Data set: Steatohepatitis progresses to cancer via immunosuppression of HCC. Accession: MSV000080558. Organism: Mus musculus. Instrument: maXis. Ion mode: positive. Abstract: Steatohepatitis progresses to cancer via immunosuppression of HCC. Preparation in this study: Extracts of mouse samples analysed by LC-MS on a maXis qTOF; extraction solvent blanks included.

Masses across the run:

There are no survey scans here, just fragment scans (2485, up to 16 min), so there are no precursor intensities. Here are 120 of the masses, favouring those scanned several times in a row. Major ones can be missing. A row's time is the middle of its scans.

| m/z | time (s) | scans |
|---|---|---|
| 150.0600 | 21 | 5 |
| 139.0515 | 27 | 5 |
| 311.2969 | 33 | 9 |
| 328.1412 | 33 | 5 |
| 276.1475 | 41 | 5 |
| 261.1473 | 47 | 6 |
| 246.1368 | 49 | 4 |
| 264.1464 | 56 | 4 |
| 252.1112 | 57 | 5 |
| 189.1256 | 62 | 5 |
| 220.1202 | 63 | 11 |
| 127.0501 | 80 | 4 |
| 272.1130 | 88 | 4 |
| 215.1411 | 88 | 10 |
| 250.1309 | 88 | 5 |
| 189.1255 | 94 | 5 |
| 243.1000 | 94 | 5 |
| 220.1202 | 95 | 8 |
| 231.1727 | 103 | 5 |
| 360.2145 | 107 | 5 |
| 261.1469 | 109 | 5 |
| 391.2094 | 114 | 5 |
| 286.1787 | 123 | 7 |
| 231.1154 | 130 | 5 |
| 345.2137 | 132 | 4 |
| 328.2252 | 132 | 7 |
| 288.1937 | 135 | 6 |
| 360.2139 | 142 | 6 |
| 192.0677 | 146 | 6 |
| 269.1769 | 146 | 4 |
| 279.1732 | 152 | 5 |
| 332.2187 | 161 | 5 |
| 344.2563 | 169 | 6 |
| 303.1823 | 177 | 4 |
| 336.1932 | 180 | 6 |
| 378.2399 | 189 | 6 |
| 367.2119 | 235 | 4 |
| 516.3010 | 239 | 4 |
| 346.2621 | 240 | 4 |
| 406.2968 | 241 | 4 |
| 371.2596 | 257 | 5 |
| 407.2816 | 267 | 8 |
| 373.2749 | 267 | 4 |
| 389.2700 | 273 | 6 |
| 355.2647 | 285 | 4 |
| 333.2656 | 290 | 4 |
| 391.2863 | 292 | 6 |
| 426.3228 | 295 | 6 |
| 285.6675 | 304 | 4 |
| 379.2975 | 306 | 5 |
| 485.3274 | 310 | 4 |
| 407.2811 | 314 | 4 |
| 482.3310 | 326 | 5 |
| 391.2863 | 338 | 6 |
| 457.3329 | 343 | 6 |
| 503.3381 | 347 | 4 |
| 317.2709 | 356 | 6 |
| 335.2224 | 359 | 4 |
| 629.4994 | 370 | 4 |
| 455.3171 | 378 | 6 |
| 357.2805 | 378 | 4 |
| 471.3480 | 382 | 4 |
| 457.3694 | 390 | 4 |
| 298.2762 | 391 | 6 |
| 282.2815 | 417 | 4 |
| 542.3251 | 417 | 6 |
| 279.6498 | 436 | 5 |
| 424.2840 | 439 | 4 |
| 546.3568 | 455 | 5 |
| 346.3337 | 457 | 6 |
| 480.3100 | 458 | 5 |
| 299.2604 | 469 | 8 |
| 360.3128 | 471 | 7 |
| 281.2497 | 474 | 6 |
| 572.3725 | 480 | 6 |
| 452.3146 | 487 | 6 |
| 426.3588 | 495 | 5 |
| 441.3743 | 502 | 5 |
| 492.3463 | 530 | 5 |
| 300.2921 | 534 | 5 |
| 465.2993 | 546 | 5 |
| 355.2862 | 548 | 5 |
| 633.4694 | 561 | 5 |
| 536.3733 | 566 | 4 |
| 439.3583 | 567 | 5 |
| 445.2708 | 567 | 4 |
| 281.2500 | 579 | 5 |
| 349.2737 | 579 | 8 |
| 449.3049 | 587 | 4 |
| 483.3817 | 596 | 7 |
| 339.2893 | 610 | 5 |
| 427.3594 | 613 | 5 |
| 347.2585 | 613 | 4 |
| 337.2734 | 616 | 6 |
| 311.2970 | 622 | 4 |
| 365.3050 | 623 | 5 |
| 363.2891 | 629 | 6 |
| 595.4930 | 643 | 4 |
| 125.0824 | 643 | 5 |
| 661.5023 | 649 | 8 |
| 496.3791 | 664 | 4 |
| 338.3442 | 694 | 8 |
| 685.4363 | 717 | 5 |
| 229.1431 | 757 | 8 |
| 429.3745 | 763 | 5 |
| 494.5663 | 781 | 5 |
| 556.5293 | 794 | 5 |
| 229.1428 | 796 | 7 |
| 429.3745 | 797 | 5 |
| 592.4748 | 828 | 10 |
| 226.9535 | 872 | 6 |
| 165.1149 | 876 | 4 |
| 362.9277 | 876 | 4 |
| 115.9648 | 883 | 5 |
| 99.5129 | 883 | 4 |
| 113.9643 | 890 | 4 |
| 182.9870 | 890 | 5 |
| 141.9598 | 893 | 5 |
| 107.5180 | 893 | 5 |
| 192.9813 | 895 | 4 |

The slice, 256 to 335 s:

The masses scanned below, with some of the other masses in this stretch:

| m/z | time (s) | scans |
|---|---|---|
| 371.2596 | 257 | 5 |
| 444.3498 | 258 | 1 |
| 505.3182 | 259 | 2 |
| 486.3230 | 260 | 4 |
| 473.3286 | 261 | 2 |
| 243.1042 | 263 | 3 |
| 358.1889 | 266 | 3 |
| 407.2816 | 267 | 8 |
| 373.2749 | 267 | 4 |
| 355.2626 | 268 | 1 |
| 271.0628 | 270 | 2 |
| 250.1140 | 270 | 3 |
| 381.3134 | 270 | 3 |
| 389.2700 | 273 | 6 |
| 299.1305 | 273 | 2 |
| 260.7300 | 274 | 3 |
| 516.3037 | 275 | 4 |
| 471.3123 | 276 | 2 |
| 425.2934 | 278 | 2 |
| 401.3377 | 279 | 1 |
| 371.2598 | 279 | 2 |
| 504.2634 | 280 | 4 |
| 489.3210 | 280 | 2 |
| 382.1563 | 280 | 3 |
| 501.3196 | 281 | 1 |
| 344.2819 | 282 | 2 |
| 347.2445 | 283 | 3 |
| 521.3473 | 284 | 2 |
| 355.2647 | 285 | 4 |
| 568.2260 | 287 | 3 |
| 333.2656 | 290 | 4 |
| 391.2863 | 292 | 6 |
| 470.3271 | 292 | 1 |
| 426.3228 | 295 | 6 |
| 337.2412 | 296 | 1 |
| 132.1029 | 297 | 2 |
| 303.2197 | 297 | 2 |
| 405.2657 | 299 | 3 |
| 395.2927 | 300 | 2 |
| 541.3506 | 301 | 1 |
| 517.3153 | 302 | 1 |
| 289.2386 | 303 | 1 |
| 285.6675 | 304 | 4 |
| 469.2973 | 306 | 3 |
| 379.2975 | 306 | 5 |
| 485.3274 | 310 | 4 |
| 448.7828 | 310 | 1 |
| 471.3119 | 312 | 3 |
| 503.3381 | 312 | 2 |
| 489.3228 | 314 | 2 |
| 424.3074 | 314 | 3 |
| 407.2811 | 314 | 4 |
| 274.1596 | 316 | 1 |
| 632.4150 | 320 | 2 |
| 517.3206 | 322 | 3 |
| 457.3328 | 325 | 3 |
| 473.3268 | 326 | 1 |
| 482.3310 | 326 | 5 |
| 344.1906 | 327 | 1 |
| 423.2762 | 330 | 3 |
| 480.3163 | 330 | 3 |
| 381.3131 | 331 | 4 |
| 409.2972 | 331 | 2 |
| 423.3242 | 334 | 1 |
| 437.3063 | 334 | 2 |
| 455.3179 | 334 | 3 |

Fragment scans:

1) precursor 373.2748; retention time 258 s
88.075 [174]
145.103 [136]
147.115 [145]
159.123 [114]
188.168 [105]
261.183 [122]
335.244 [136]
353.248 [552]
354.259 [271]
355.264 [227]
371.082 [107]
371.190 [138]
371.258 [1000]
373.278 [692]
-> The ion is C24H37O3+.

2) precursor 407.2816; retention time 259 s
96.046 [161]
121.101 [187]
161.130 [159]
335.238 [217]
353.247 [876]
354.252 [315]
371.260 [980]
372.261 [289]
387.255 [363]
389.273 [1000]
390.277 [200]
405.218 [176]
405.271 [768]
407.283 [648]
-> The ion is C24H39O5+.

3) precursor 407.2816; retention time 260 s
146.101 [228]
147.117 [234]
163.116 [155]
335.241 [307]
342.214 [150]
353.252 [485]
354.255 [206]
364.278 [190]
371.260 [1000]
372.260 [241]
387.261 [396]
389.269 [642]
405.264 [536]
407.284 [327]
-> C24H39O5+; most likely C24H38O5 as [M+H]+. No structure assigned.

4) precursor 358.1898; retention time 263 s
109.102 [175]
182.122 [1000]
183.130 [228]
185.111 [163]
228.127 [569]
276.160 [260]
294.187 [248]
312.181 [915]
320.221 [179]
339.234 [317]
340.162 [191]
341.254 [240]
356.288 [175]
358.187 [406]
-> Small ions: 109.102 C8H13+.

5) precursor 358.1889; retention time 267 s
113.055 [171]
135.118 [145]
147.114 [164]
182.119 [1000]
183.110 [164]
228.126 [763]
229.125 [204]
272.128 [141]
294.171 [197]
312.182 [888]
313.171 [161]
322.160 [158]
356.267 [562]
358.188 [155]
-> Neutral losses: CH2O2 to 312.182. Small ions: 135.118 C10H15+.

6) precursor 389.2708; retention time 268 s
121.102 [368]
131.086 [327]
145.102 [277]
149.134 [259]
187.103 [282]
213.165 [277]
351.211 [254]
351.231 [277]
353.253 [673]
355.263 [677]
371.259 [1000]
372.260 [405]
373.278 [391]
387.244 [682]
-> Neutral losses: H2O to 371.259. Small ions: 149.134 C11H17+, 145.102 C11H13+, 131.086 C10H11+, 121.102 C9H13+.

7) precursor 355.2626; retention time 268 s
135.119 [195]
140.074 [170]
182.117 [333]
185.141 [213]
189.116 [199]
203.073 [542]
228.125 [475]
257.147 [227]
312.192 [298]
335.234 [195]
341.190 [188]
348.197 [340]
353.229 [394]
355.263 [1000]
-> Tentative composition C24H35O2+. A better scan would help confirm this. Much of the strong signal is not assigned to this ion.

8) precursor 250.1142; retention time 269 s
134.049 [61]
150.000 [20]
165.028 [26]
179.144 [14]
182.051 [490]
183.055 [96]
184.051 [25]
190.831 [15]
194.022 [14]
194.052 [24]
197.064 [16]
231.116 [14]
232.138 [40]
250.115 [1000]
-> Tentatively N-(3-methylbut-2-enyl)-2-methylsulfanyl-7H-purin-6-amine, CSc1nc(NCC=C(C)C)c2[nH]cnc2n1 (C11H15N5S, [M+H]+). A better scan would help confirm this.
Annotated peaks:
  182.051 C6H8N5S+ loss of C5H8
  250.115 precursor
Structure candidates for C11H15N5S [M+H]+, most likely first:
  N-(3-methylbut-2-enyl)-2-methylsulfanyl-7H-purin-6-amine, CSc1nc(NCC=C(C)C)c2[nH]cnc2n1 (0.51)
  not listed (0.49)

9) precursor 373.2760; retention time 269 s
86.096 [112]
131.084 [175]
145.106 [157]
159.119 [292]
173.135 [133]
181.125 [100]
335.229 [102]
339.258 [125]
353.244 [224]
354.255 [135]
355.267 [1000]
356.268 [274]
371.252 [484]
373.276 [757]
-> Neutral losses: H2O to 355.267. Small ions: 86.096 C5H12N+.

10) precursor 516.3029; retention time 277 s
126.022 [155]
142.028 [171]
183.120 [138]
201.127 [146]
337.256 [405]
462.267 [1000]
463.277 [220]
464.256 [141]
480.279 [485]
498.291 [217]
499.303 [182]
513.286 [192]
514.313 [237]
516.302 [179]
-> The ion is C26H46NO7S+.
Annotated peaks:
  126.022 C2H8NO3S+
  183.120 C11H19S+
  462.267 C26H40NO4S+ loss of 3 H2O
  463.277 C26H41NO4S+•
  480.279 C26H42NO5S+ loss of 2 H2O
  498.291 C26H44NO6S+ loss of H2O
  516.302 precursor

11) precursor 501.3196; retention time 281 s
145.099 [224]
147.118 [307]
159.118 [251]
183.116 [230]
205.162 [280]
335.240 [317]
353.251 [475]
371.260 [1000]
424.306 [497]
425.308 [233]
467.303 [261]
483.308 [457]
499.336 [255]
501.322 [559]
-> Tentative composition C28H46NaO6+.

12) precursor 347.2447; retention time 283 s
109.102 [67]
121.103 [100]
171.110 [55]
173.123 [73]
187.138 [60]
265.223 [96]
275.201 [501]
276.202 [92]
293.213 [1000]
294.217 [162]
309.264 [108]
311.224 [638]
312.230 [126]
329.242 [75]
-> C18H35O6+; most likely C18H34O6 as [M+H]+. No structure assigned. Likely class: Fatty Acyls.
Annotated peaks:
  109.102 C8H13+
  121.103 C9H13+
  275.201 C18H27O2+
  293.213 C18H29O3+ loss of 3 H2O
  311.224 C18H31O4+ loss of 2 H2O
Structure candidates for C18H34O6 [M+H]+, most likely first:
  Phloionic acid, O=C(O)CCCCCCCC(O)C(O)CCCCCCCC(=O)O (0.46)
  13-(2,3-dihydroxycyclopentyl)-6,7-dihydroxytridecanoic acid, O=C(O)CCCCC(O)C(O)CCCCCCC1CCC(O)C1O (0.03)
  not listed (0.51)

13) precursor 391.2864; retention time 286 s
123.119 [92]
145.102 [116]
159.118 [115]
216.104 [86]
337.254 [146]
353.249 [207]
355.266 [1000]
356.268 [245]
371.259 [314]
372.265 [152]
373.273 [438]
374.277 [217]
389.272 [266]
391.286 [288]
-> The ion is C24H39O4+.
Annotated peaks:
  145.102 C11H13+
  159.118 C12H15+
  337.254 C24H33O+ loss of 3 H2O
  355.266 C24H35O2+ loss of 2 H2O
  373.273 C24H37O3+ loss of H2O
  391.286 precursor

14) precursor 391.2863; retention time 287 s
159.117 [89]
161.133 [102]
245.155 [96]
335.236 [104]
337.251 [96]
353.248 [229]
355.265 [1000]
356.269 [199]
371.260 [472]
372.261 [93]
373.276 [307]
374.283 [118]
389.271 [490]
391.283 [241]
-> The ion is C24H39O4+.
Annotated peaks:
  159.117 C12H15+
  161.133 C12H17+
  245.155 C16H21O2+
  355.265 C24H35O2+ loss of 2 H2O
  373.276 C24H37O3+ loss of H2O
  374.283 C24H38O3+•
  391.283 precursor

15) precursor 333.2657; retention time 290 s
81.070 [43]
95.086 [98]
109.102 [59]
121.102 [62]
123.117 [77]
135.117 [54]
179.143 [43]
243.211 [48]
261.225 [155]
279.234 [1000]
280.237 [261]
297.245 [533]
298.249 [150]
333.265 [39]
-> C18H37O5+; most likely C18H36O5 as [M+H]+. No structure assigned. Likely class: Fatty Acyls.
Annotated peaks:
  81.070 C6H9+
  95.086 C7H11+
  109.102 C8H13+
  121.102 C9H13+
  123.117 C9H15+
  135.117 C10H15+
  179.143 C12H19O+
  243.211 C18H27+
  279.234 C18H31O2+ loss of 3 H2O
  297.245 C18H33O3+ loss of 2 H2O
  333.265 precursor

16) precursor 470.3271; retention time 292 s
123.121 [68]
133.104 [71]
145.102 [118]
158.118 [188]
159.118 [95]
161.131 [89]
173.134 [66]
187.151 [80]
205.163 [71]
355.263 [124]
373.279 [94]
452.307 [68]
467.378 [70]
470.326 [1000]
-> Tentative composition C29H44NO4+.

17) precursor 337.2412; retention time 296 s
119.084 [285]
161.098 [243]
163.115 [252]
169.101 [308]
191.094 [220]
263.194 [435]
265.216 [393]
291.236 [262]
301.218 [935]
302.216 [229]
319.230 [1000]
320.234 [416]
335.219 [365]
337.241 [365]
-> Neutral losses: H2O to 319.230, CH2O2 to 291.236.

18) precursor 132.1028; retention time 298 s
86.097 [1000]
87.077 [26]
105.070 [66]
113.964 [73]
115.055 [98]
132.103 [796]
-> C6H14NO2+; most likely C6H13NO2 as [M+H]+. No structure assigned. Likely class: Carboxylic acids and derivatives.
Annotated peaks:
  86.097 C5H12N+ loss of CH2O2
  132.103 precursor
Structure candidates for C6H13NO2 [M+H]+, most likely first:
  Leucine, CC(C)CC(N)C(=O)O (0.12)
  Isoleucine, CCC(C)C(N)C(=O)O (0.04)
  not listed (0.84)

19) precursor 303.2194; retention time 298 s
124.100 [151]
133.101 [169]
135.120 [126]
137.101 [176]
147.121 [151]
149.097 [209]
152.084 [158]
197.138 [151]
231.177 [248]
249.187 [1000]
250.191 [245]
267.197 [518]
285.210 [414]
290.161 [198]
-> Tentative composition C16H31O5+. A better scan would help confirm this.

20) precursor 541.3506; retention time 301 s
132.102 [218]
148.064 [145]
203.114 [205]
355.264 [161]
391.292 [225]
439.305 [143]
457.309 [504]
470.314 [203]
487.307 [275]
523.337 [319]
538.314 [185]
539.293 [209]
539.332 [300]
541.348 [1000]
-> Tentative composition C28H49N2O8+. A better scan would help confirm this.

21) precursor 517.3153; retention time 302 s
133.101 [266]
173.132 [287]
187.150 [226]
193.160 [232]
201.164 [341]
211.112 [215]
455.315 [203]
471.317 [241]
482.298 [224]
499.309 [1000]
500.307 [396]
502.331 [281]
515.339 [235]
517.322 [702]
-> No annotation.

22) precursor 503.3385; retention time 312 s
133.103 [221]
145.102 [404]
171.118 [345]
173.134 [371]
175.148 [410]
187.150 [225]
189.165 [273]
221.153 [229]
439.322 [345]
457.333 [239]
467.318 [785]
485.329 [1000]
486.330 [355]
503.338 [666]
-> The ion is C30H47O6+.
Annotated peaks:
  145.102 C11H13+
  171.118 C13H15+
  173.134 C13H17+
  175.148 C13H19+
  189.165 C14H21+
  439.322 C29H43O3+ loss of CH2O2 + H2O
  457.333 C29H45O4+ loss of CH2O2
  467.318 C30H43O4+ loss of 2 H2O
  485.329 C30H45O5+ loss of H2O
  503.338 precursor

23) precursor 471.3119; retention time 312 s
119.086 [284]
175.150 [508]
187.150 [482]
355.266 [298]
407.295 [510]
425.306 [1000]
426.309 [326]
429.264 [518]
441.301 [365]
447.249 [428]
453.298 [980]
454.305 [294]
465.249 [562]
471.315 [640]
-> The ion is C29H43O5+.
Annotated peaks:
  119.086 C9H11+
  187.150 C14H19+
  355.266 C24H35O2+
  407.295 C28H39O2+ loss of CH2O2 + H2O
  425.306 C28H41O3+ loss of CH2O2
  429.264 C26H37O5+ loss of C3H6
  441.301 C28H41O4+ loss of CH2O
  471.315 precursor

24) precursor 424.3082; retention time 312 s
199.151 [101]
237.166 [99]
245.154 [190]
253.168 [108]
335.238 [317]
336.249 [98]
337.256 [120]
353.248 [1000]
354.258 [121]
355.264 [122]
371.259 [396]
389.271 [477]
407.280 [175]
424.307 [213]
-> The ion is C24H42NO5+.
Annotated peaks:
  253.168 C14H23NO3+•
  335.238 C24H31O+
  353.248 C24H33O2+
  354.258 C24H34O2+•
  371.259 C24H35O3+ loss of 2 H2O + NH3
  389.271 C24H37O4+ loss of H2O + NH3
  407.280 C24H39O5+ loss of NH3
  424.307 precursor
Structure candidates for C24H38O5 [M+NH4]+, most likely first:
  7-Ketodeoxycholic acid, CC(CCC(=O)O)C1CCC2C3C(=O)CC4CC(O)CCC4(C)C3CC(O)C12C (0.26)
  3-alpha-7-beta-12-keto, CC(CCC(=O)O)C1CCC2C3C(O)CC4CC(O)CCC4(C)C3CC(=O)C12C (0.17)
  3beta,7alpha,12alpha-Trihydroxychol-5-en-24-oic Acid, CC(CCC(=O)O)C1CCC2C3C(O)C=C4CC(O)CCC4(C)C3CC(O)C12C (0.08)
  not listed (0.49)

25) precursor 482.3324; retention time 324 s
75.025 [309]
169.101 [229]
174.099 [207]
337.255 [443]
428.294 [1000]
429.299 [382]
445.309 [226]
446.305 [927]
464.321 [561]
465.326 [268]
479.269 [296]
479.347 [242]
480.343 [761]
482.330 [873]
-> The ion is C27H48NO4S+. A better scan would help confirm this.

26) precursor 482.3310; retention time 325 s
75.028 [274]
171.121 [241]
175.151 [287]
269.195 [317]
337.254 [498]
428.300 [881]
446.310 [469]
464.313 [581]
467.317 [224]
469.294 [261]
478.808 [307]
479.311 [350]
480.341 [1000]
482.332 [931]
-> The ion is C27H48NO4S+. A better scan would help confirm this.

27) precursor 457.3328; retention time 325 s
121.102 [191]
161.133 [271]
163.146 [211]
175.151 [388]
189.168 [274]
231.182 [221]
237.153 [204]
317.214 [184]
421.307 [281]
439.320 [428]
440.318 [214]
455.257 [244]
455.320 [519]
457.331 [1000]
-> The ion is C29H45O4+.

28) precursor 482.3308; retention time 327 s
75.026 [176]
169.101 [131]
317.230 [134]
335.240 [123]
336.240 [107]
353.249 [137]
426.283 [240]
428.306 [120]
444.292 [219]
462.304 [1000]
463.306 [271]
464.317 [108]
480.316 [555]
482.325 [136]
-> Tentative composition C27H48NO4S+.

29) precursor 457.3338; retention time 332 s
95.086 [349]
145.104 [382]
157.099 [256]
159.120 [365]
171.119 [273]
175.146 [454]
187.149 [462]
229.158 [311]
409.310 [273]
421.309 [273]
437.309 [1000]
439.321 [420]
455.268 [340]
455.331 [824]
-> Tentative composition C29H45O4+. Much of the strong signal is not assigned to this ion.

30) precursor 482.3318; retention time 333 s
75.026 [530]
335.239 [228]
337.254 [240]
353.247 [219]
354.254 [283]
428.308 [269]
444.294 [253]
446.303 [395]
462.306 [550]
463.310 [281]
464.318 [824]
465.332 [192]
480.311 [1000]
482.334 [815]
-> The ion is C27H48NO4S+. A better scan would help confirm this.

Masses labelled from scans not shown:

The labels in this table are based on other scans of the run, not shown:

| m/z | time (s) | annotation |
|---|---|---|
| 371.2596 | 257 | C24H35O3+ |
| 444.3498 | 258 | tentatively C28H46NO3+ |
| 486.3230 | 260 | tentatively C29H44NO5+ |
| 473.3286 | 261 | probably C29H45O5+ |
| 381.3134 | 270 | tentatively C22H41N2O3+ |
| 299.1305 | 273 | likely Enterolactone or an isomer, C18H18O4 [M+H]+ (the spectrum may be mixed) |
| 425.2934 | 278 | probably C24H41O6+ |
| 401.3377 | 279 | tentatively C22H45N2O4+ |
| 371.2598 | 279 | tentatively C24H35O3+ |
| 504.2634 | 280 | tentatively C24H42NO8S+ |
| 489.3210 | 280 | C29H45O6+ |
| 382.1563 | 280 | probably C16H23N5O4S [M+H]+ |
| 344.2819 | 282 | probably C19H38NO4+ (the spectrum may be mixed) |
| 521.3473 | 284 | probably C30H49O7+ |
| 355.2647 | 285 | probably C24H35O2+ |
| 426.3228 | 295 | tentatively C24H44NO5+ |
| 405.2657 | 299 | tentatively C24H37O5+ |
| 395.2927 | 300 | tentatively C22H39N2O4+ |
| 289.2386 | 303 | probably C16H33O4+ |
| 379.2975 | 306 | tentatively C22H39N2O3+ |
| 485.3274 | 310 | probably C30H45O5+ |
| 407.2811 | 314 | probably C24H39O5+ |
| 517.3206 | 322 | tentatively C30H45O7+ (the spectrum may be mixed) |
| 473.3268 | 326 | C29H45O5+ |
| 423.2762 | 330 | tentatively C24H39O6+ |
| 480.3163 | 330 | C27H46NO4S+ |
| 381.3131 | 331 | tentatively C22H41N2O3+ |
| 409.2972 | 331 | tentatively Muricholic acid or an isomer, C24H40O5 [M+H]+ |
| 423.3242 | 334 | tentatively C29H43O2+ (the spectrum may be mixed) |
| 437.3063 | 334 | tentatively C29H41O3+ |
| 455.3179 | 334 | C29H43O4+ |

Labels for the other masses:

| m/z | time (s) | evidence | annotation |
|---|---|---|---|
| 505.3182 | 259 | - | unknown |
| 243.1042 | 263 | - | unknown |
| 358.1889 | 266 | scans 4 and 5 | unknown |
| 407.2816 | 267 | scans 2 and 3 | probably C24H38O5 [M+H]+ |
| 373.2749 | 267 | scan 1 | probably C24H37O3+ |
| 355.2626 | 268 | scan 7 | tentatively C24H35O2+ (the spectrum may be mixed) |
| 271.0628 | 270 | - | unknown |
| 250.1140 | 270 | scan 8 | tentatively N-(3-methylbut-2-enyl)-2-methylsulfanyl-7H-purin-6-amine, C11H15N5S [M+H]+ |
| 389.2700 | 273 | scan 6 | unknown |
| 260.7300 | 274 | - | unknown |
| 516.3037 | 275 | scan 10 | C26H46NO7S+ |
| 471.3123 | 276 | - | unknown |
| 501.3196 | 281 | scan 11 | tentatively C28H46NaO6+ |
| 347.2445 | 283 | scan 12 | probably C18H34O6 [M+H]+ |
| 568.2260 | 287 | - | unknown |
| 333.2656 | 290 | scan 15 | probably C18H36O5 [M+H]+ |
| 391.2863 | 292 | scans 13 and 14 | C24H39O4+ |
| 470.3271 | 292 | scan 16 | tentatively C29H44NO4+ |
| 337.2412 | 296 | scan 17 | unknown |
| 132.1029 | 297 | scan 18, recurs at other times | probably C6H13NO2 [M+H]+ (perhaps background, or a peak's tail) |
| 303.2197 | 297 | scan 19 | tentatively C16H31O5+ |
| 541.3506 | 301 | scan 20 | tentatively C28H49N2O8+ |
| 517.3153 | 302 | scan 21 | unknown |
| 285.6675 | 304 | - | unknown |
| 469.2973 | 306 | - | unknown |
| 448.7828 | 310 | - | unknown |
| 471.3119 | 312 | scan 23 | C29H43O5+ |
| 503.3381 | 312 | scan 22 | C30H47O6+ |
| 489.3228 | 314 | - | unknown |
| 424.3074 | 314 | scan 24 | C24H42NO5+ |
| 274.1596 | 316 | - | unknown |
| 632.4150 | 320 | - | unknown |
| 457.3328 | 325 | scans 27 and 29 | probably C29H45O4+ |
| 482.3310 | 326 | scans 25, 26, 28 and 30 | probably C27H48NO4S+ |
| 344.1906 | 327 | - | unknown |